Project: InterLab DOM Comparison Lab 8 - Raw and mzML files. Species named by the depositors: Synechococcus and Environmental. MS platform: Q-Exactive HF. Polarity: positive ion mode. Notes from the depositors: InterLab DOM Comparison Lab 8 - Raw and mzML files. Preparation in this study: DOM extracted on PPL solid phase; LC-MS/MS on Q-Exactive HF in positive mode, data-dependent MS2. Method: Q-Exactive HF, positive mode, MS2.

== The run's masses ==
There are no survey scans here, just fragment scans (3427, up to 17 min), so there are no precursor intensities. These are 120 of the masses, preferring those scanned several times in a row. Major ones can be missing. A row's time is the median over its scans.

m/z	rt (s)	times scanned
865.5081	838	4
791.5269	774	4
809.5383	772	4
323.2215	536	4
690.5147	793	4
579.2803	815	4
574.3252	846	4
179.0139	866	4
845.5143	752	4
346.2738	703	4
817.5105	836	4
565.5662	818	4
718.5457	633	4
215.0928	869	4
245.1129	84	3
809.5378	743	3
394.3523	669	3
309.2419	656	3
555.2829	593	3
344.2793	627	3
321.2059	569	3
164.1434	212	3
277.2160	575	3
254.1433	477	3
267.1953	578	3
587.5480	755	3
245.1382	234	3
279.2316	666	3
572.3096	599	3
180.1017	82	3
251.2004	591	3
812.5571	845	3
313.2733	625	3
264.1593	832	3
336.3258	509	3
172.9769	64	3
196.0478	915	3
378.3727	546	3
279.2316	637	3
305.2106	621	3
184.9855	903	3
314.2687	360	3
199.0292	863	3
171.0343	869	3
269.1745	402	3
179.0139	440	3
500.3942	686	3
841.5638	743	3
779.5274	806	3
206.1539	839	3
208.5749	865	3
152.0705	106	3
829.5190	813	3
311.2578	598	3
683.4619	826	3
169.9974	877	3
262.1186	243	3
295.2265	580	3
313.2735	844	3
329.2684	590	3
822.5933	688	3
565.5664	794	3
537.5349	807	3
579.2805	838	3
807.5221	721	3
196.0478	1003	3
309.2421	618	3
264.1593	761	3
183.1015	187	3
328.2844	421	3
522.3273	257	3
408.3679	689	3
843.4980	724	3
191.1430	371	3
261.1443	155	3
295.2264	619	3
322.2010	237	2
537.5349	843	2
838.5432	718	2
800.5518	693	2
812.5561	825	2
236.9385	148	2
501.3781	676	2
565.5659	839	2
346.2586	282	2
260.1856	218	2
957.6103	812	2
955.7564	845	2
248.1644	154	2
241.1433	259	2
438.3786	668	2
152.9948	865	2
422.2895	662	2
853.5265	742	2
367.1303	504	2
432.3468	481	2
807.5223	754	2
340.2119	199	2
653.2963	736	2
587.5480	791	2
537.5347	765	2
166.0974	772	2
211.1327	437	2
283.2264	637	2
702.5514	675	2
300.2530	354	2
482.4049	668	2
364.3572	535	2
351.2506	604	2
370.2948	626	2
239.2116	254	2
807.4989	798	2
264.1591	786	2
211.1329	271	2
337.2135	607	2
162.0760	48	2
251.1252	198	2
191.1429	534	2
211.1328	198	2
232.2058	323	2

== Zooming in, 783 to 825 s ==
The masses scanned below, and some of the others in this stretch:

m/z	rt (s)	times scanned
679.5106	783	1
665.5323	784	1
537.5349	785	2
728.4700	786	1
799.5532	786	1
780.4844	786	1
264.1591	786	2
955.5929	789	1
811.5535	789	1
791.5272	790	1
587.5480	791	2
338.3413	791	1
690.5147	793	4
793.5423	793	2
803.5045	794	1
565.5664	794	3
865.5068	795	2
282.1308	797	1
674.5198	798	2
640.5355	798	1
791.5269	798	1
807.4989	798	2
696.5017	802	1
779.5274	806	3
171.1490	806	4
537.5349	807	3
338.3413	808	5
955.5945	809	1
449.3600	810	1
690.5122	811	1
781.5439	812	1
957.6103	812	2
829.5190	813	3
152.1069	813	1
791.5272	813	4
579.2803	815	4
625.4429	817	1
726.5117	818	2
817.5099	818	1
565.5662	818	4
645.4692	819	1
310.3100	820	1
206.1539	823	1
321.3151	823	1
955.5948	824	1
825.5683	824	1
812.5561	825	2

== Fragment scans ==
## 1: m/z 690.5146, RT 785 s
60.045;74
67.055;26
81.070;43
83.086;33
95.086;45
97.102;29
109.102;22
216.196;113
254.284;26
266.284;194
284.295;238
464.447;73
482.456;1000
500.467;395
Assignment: Probably HexCer 31:1;O4, C37H71NO10, as [M+H]+. Estimated probability 0.80.
Peaks: m/z 60.045 C2H6NO+ | m/z 81.070 C6H9+ | m/z 95.086 C7H11+ | m/z 216.196 C12H26NO2+ | m/z 266.284 C18H36N+ | m/z 284.295 C18H38NO+ | m/z 464.447 C30H58NO2+ | m/z 482.456 C30H60NO3+ | m/z 500.467 C30H62NO4+

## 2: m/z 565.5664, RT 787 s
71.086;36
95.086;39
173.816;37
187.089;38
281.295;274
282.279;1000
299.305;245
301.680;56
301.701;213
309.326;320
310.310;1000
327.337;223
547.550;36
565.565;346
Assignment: [M+H]+ of C36H72N2O2; probably N-[2-(hexadecanoylamino)ethyl]octadecanamide, CCCCCCCCCCCCCCCCCC(=O)NCCNC(=O)CCCCCCCCCCCCCCC or a near isomer. Estimated probability 0.72.
Peaks: m/z 281.295 C18H37N2+ | m/z 282.279 C18H36NO+ | m/z 299.305 C18H39N2O+ | m/z 310.310 C20H40NO+ | m/z 327.337 C20H43N2O+ | m/z 565.565 C36H73N2O2+ precursor

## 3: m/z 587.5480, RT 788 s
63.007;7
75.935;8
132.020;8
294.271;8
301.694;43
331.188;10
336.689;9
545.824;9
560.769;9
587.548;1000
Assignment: Elutes with scan 2, and together they fit one molecule, C36H72N2O2, as [M+H]+ there and [M+Na]+ here. That would make the ion C36H72N2NaO2+.

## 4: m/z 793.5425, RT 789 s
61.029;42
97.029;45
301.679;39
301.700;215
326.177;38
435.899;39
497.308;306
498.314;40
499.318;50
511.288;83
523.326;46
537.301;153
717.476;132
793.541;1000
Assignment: Small ions: 97.029 C5H5O2+.

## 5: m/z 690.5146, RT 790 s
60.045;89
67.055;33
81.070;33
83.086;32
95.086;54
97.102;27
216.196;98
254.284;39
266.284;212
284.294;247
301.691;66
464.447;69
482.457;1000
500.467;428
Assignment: Probably HexCer 31:1;O4, C37H71NO10, as [M+H]+. Estimated probability 0.80.
Peaks: m/z 60.045 C2H6NO+ | m/z 95.086 C7H11+ | m/z 216.196 C12H26NO2+ | m/z 266.284 C18H36N+ | m/z 284.294 C18H38NO+ | m/z 464.447 C30H58NO2+ | m/z 482.457 C30H60NO3+ | m/z 500.467 C30H62NO4+

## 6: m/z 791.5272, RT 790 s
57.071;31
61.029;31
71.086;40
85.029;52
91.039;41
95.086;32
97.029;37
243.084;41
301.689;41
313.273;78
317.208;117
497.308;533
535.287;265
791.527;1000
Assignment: Best ion formula, uncertain: C43H76NaO11+. Estimated probability 0.68.
Peaks: m/z 57.071 C4H9+ | m/z 61.029 C2H5O2+ | m/z 71.086 C5H11+ | m/z 85.029 C4H5O2+ | m/z 91.039 C3H7O3+ | m/z 95.086 C7H11+ | m/z 97.029 C5H5O2+ | m/z 243.084 C9H16NaO6+ | m/z 313.273 C19H37O3+ | m/z 497.308 C25H46NaO8+ | m/z 535.287 C27H44NaO9+ | m/z 791.527 C43H76NaO11+ precursor

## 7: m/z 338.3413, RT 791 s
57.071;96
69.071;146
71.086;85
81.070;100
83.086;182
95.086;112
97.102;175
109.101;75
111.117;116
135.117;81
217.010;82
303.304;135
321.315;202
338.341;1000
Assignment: Likely formula C22H43NO ([M+H]+, ion C22H44NO+). Estimated probability 0.95.
Peaks: m/z 57.071 C4H9+ | m/z 69.071 C5H9+ | m/z 71.086 C5H11+ | m/z 81.070 C6H9+ | m/z 83.086 C6H11+ | m/z 95.086 C7H11+ | m/z 97.102 C7H13+ | m/z 109.101 C8H13+ | m/z 111.117 C8H15+ | m/z 135.117 C10H15+ | m/z 303.304 C22H39+ (H2O + NH3 lost) | m/z 321.315 C22H41O+ (NH3 lost) | m/z 338.341 C22H44NO+ precursor

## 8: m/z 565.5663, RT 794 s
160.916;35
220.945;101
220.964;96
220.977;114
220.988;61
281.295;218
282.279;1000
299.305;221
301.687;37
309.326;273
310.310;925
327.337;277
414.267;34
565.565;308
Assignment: [M+H]+ of C36H72N2O2; probably N-[2-(hexadecanoylamino)ethyl]octadecanamide, CCCCCCCCCCCCCCCCCC(=O)NCCNC(=O)CCCCCCCCCCCCCCC or a near isomer. Estimated probability 0.72.
Peaks: m/z 281.295 C18H37N2+ | m/z 282.279 C18H36NO+ | m/z 309.326 C20H41N2+ | m/z 310.310 C20H40NO+ | m/z 327.337 C20H43N2O+ | m/z 565.565 C36H73N2O2+ precursor

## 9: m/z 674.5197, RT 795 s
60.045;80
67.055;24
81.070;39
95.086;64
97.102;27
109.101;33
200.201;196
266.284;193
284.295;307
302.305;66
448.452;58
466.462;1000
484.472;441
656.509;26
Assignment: Likely formula C37H71NO9 ([M+H]+, ion C37H72NO9+). Estimated probability 0.96. Likely class: Sphingolipids.
Peaks: m/z 60.045 C2H6NO+ | m/z 95.086 C7H11+ | m/z 200.201 C12H26NO+ | m/z 266.284 C18H36N+ | m/z 284.295 C18H38NO+ | m/z 302.305 C18H40NO2+ | m/z 448.452 C30H58NO+ | m/z 466.462 C30H60NO2+ | m/z 484.472 C30H62NO3+

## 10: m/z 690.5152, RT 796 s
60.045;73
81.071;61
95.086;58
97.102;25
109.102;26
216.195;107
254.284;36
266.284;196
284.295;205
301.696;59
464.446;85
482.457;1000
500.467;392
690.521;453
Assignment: Probably HexCer 31:1;O4, C37H71NO10, as [M+H]+. Estimated probability 0.80.
Peaks: m/z 60.045 C2H6NO+ | m/z 81.071 C6H9+ | m/z 95.086 C7H11+ | m/z 216.195 C12H26NO2+ | m/z 266.284 C18H36N+ | m/z 284.295 C18H38NO+ | m/z 464.446 C30H58NO2+ | m/z 482.457 C30H60NO3+ | m/z 500.467 C30H62NO4+ | m/z 690.521 C37H72NO10+ precursor

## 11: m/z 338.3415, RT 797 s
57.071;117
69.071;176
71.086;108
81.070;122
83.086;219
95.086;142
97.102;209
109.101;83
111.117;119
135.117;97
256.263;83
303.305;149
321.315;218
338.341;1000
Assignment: A weak lead: FA 22:1 amide, C22H43NO, [M+H]+. Estimated probability 0.58.
Peaks: m/z 57.071 C4H9+ | m/z 69.071 C5H9+ | m/z 71.086 C5H11+ | m/z 81.070 C6H9+ | m/z 83.086 C6H11+ | m/z 95.086 C7H11+ | m/z 97.102 C7H13+ | m/z 109.101 C8H13+ | m/z 111.117 C8H15+ | m/z 135.117 C10H15+ | m/z 256.263 C16H34NO+ (C6H10 lost) | m/z 303.305 C22H39+ (H2O + NH3 lost) | m/z 321.315 C22H41O+ (NH3 lost) | m/z 338.341 C22H44NO+ precursor

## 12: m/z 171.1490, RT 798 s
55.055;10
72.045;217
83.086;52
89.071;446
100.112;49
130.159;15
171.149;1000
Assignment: Likely formula C9H18N2O ([M+H]+, ion C9H19N2O+). Estimated probability 0.90.
Peaks: m/z 72.045 C3H6NO+ (C6H13N lost) | m/z 83.086 C6H11+ (C3H8N2O lost) | m/z 89.071 C3H9N2O+ (C6H10 lost) | m/z 100.112 C6H14N+ (C3H5NO lost) | m/z 171.149 C9H19N2O+ precursor
Candidates for C9H18N2O [M+H]+, with the chance of each: 28% 3-Cyclohexyl-1,1-dimethylurea, CN(C)C(=O)NC1CCCCC1 | 72% not listed

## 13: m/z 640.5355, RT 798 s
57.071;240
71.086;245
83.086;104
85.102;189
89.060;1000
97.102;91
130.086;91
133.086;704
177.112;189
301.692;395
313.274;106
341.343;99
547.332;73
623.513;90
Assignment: Likely formula C34H70O9 ([M+NH4]+, ion C34H74NO9+). Estimated probability 0.96.
Peaks: m/z 57.071 C4H9+ | m/z 71.086 C5H11+ | m/z 83.086 C6H11+ | m/z 85.102 C6H13+ | m/z 97.102 C7H13+ | m/z 313.274 C19H37O3+ | m/z 341.343 C22H45O2+

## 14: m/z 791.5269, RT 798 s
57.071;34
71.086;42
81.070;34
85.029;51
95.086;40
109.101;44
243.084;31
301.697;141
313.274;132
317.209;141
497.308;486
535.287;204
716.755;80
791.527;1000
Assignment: Best ion formula, uncertain: C43H76NaO11+. Estimated probability 0.68.
Peaks: m/z 57.071 C4H9+ | m/z 71.086 C5H11+ | m/z 81.070 C6H9+ | m/z 85.029 C4H5O2+ | m/z 95.086 C7H11+ | m/z 109.101 C8H13+ | m/z 243.084 C9H16NaO6+ | m/z 313.274 C19H37O3+ | m/z 317.209 C18H30NaO3+ | m/z 497.308 C25H46NaO8+ | m/z 535.287 C27H44NaO9+ | m/z 791.527 C43H76NaO11+ precursor

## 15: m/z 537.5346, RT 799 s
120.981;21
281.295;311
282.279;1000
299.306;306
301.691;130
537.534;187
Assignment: [M+H]+ of C34H68N2O2; probably N-[2-(hexadecanoylamino)ethyl]hexadecanamide, CCCCCCCCCCCCCCCC(=O)NCCNC(=O)CCCCCCCCCCCCCCC or a near isomer. Estimated probability 0.72.
Peaks: m/z 281.295 C18H37N2+ | m/z 282.279 C18H36NO+ | m/z 299.306 C18H39N2O+ | m/z 537.534 C34H69N2O2+ precursor

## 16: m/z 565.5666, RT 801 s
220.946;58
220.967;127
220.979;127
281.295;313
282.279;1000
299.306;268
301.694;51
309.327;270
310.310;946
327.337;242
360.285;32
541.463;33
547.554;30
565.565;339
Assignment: [M+H]+ of C36H72N2O2; probably N-[2-(hexadecanoylamino)ethyl]octadecanamide, CCCCCCCCCCCCCCCCCC(=O)NCCNC(=O)CCCCCCCCCCCCCCC or a near isomer. Estimated probability 0.72.
Peaks: m/z 281.295 C18H37N2+ | m/z 282.279 C18H36NO+ | m/z 299.306 C18H39N2O+ | m/z 309.327 C20H41N2+ | m/z 310.310 C20H40NO+ | m/z 327.337 C20H43N2O+ | m/z 565.565 C36H73N2O2+ precursor

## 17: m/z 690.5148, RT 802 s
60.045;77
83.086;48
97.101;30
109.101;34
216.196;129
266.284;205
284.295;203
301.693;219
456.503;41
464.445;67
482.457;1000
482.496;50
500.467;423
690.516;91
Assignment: Probably HexCer 31:1;O4, C37H71NO10, as [M+H]+. Estimated probability 0.78.
Peaks: m/z 60.045 C2H6NO+ | m/z 83.086 C6H11+ | m/z 216.196 C12H26NO2+ | m/z 266.284 C18H36N+ | m/z 284.295 C18H38NO+ | m/z 482.457 C30H60NO3+ | m/z 500.467 C30H62NO4+ | m/z 690.516 C37H72NO10+ precursor

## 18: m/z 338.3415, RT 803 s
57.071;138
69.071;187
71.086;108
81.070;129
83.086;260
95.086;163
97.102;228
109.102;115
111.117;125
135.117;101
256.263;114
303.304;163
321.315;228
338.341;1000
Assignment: Likely formula C22H43NO ([M+H]+, ion C22H44NO+). Estimated probability 0.95.
Peaks: m/z 57.071 C4H9+ | m/z 69.071 C5H9+ | m/z 71.086 C5H11+ | m/z 81.070 C6H9+ | m/z 83.086 C6H11+ | m/z 95.086 C7H11+ | m/z 97.102 C7H13+ | m/z 109.102 C8H13+ | m/z 111.117 C8H15+ | m/z 135.117 C10H15+ | m/z 256.263 C16H34NO+ (C6H10 lost) | m/z 303.304 C22H39+ (H2O + NH3 lost) | m/z 321.315 C22H41O+ (NH3 lost) | m/z 338.341 C22H44NO+ precursor

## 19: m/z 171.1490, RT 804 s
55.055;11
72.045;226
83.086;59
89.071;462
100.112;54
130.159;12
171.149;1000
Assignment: Likely formula C9H18N2O ([M+H]+, ion C9H19N2O+). Estimated probability 0.90.
Peaks: m/z 72.045 C3H6NO+ (C6H13N lost) | m/z 83.086 C6H11+ (C3H8N2O lost) | m/z 89.071 C3H9N2O+ (C6H10 lost) | m/z 100.112 C6H14N+ (C3H5NO lost) | m/z 171.149 C9H19N2O+ precursor
Candidates for C9H18N2O [M+H]+, with the chance of each: 28% 3-Cyclohexyl-1,1-dimethylurea, CN(C)C(=O)NC1CCCCC1 | 72% not listed

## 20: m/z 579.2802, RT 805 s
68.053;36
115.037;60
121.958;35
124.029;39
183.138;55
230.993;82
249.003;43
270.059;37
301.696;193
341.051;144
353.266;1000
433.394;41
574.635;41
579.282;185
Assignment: A weak lead: SQMG 16:0, C25H48O11S, [M+Na]+. Estimated probability 0.55.
Peaks: m/z 115.037 C3H8NaO3+ | m/z 183.138 C11H19O2+ | m/z 353.266 C19H38NaO4+ | m/z 579.282 C25H48NaO11S+ precursor

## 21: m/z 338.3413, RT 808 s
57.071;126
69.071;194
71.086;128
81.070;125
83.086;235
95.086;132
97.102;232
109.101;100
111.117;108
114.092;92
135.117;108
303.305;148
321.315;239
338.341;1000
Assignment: Likely formula C22H43NO ([M+H]+, ion C22H44NO+). Estimated probability 0.95. Likely class: Fatty Acyls.
Peaks: m/z 57.071 C4H9+ | m/z 69.071 C5H9+ | m/z 71.086 C5H11+ | m/z 81.070 C6H9+ | m/z 83.086 C6H11+ | m/z 95.086 C7H11+ | m/z 97.102 C7H13+ | m/z 109.101 C8H13+ | m/z 111.117 C8H15+ | m/z 114.092 C6H12NO+ | m/z 135.117 C10H15+ | m/z 303.305 C22H39+ (H2O + NH3 lost) | m/z 321.315 C22H41O+ (NH3 lost) | m/z 338.341 C22H44NO+ precursor

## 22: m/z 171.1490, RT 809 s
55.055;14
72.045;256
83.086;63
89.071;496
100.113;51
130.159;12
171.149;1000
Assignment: Likely formula C9H18N2O ([M+H]+, ion C9H19N2O+). Estimated probability 0.90.
Peaks: m/z 72.045 C3H6NO+ (C6H13N lost) | m/z 83.086 C6H11+ (C3H8N2O lost) | m/z 89.071 C3H9N2O+ (C6H10 lost) | m/z 100.113 C6H14N+ (C3H5NO lost) | m/z 171.149 C9H19N2O+ precursor
Candidates for C9H18N2O [M+H]+, with the chance of each: 28% 3-Cyclohexyl-1,1-dimethylurea, CN(C)C(=O)NC1CCCCC1 | 72% not listed

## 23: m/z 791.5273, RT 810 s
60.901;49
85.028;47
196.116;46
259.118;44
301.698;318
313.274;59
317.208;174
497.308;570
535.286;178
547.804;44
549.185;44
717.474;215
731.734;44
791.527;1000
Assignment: Small ions: 85.028 C4H5O2+.

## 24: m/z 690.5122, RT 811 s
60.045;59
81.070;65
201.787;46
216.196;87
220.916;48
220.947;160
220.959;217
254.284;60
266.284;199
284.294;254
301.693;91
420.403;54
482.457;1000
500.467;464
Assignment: Probably HexCer 31:1;O4, C37H71NO10, as [M+H]+. Estimated probability 0.76.
Peaks: m/z 60.045 C2H6NO+ | m/z 81.070 C6H9+ | m/z 216.196 C12H26NO2+ | m/z 254.284 C17H36N+ | m/z 266.284 C18H36N+ | m/z 482.457 C30H60NO3+ | m/z 500.467 C30H62NO4+

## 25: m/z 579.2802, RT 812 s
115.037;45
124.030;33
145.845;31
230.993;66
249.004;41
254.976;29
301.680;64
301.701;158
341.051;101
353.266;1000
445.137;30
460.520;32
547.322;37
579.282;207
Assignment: Probably SQMG 16:0, C25H48O11S, as [M+Na]+. Estimated probability 0.70.
Peaks: m/z 115.037 C3H8NaO3+ | m/z 341.051 C9H18NaO10S+ | m/z 353.266 C19H38NaO4+ | m/z 579.282 C25H48NaO11S+ precursor

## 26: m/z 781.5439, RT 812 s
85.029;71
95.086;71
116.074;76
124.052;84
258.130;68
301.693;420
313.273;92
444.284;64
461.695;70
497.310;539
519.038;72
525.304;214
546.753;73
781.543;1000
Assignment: Small ions: 95.086 C7H11+, 85.029 C4H5O2+.

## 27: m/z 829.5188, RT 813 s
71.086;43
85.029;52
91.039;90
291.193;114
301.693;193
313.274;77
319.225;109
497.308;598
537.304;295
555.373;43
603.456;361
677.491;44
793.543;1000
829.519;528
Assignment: Losses from the precursor: HCl to 793.543. Small ions: 91.039 C3H7O3+.

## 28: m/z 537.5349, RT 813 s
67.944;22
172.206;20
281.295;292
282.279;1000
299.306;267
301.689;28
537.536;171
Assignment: [M+H]+ of C34H68N2O2; probably N-[2-(hexadecanoylamino)ethyl]hexadecanamide, CCCCCCCCCCCCCCCC(=O)NCCNC(=O)CCCCCCCCCCCCCCC or a near isomer. Estimated probability 0.72.
Peaks: m/z 281.295 C18H37N2+ | m/z 282.279 C18H36NO+ | m/z 299.306 C18H39N2O+ | m/z 537.536 C34H69N2O2+ precursor

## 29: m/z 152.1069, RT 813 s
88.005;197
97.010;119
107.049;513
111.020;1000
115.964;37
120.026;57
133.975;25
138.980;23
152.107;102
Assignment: Best ion formula, uncertain: C9H14NO+. Some main peaks are unassigned, so the spectrum may be mixed.

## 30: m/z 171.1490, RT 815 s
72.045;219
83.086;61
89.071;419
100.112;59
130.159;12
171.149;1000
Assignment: Likely formula C9H18N2O ([M+H]+, ion C9H19N2O+). Estimated probability 0.89.
Peaks: m/z 72.045 C3H6NO+ (C6H13N lost) | m/z 83.086 C6H11+ (C3H8N2O lost) | m/z 89.071 C3H9N2O+ (C6H10 lost) | m/z 100.112 C6H14N+ (C3H5NO lost) | m/z 171.149 C9H19N2O+ precursor
Candidates for C9H18N2O [M+H]+, with the chance of each: 28% 3-Cyclohexyl-1,1-dimethylurea, CN(C)C(=O)NC1CCCCC1 | 72% not listed

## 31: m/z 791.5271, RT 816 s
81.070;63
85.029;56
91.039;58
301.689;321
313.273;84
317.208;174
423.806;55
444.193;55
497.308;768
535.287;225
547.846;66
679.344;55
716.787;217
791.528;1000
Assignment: Small ions: 91.039 C3H7O3+, 85.029 C4H5O2+, 81.070 C6H9+.

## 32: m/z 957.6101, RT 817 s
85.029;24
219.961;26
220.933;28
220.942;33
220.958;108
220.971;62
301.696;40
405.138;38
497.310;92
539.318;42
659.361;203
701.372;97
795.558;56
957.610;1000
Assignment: Losses from the precursor: C6H10O5 to 795.558. Small ions: 85.029 C4H5O2+.

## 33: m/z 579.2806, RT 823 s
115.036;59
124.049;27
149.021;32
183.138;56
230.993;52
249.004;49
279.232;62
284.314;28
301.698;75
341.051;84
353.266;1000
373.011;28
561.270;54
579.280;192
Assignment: Probably SQMG 16:0, C25H48O11S, as [M+Na]+. Estimated probability 0.71.
Peaks: m/z 115.036 C3H8NaO3+ | m/z 183.138 C11H19O2+ | m/z 279.232 C18H31O2+ | m/z 341.051 C9H18NaO10S+ | m/z 353.266 C19H38NaO4+ | m/z 561.270 C25H46NaO10S+ (H2O lost) | m/z 579.280 C25H48NaO11S+ precursor

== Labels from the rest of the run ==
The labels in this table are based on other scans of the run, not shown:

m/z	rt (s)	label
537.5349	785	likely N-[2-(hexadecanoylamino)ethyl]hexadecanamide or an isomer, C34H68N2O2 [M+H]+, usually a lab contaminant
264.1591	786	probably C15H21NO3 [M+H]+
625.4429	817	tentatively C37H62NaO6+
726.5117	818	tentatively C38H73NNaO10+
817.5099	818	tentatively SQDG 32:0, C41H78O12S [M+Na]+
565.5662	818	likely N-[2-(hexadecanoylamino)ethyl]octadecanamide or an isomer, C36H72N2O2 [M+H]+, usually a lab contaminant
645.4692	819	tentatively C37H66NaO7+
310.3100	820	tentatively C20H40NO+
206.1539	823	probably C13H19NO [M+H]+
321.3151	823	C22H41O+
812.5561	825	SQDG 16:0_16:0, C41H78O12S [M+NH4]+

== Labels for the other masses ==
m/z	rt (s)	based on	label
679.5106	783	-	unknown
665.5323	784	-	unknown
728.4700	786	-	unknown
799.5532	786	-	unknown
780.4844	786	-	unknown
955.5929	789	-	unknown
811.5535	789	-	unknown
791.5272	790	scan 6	tentatively C43H76NaO11+
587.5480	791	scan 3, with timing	probably [M+Na]+ of the molecule that gives 565.5664 (likely N-[2-(hexadecanoylamino)ethyl]octadecanamide or an isomer), usually a lab contaminant
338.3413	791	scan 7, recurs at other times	probably C22H43NO [M+H]+ (perhaps background, or a peak's tail)
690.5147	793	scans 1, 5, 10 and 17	likely HexCer 31:1;O4, C37H71NO10 [M+H]+
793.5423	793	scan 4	unknown
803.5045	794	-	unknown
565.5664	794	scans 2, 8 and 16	likely N-[2-(hexadecanoylamino)ethyl]octadecanamide or an isomer, C36H72N2O2 [M+H]+, usually a lab contaminant
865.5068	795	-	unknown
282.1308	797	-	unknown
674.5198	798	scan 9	probably C37H71NO9 [M+H]+
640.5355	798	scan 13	probably C34H70O9 [M+NH4]+
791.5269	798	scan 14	tentatively C43H76NaO11+
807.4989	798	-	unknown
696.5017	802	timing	probably [M+Na]+ of the molecule that gives 674.5198 (C37H71NO9)
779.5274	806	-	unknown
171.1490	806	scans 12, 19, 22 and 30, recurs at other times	probably C9H18N2O [M+H]+ (perhaps background, or a peak's tail)
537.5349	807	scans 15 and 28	likely N-[2-(hexadecanoylamino)ethyl]hexadecanamide or an isomer, C34H68N2O2 [M+H]+, usually a lab contaminant
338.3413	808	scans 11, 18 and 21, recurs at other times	tentatively FA 22:1 amide, C22H43NO [M+H]+, usually a lab contaminant (perhaps background, or a peak's tail)
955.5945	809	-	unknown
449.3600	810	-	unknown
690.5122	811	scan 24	likely HexCer 31:1;O4, C37H71NO10 [M+H]+
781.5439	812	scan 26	unknown
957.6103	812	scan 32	unknown
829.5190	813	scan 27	unknown
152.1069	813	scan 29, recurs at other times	tentatively C9H14NO+ (the spectrum may be mixed) (perhaps background, or a peak's tail)
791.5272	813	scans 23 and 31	unknown
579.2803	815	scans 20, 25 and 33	likely SQMG 16:0, C25H48O11S [M+Na]+
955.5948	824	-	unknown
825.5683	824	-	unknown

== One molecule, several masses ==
- At 794 s, 2 masses probably come from one molecule, likely N-[2-(hexadecanoylamino)ethyl]octadecanamide or an isomer (C36H72N2O2), usually a lab contaminant: 565.5664 [M+H]+ and 587.5480 [M+Na]+.
- At 798 s, 2 masses probably come from one molecule, C37H71NO9: 674.5198 [M+H]+ and 696.5017 [M+Na]+.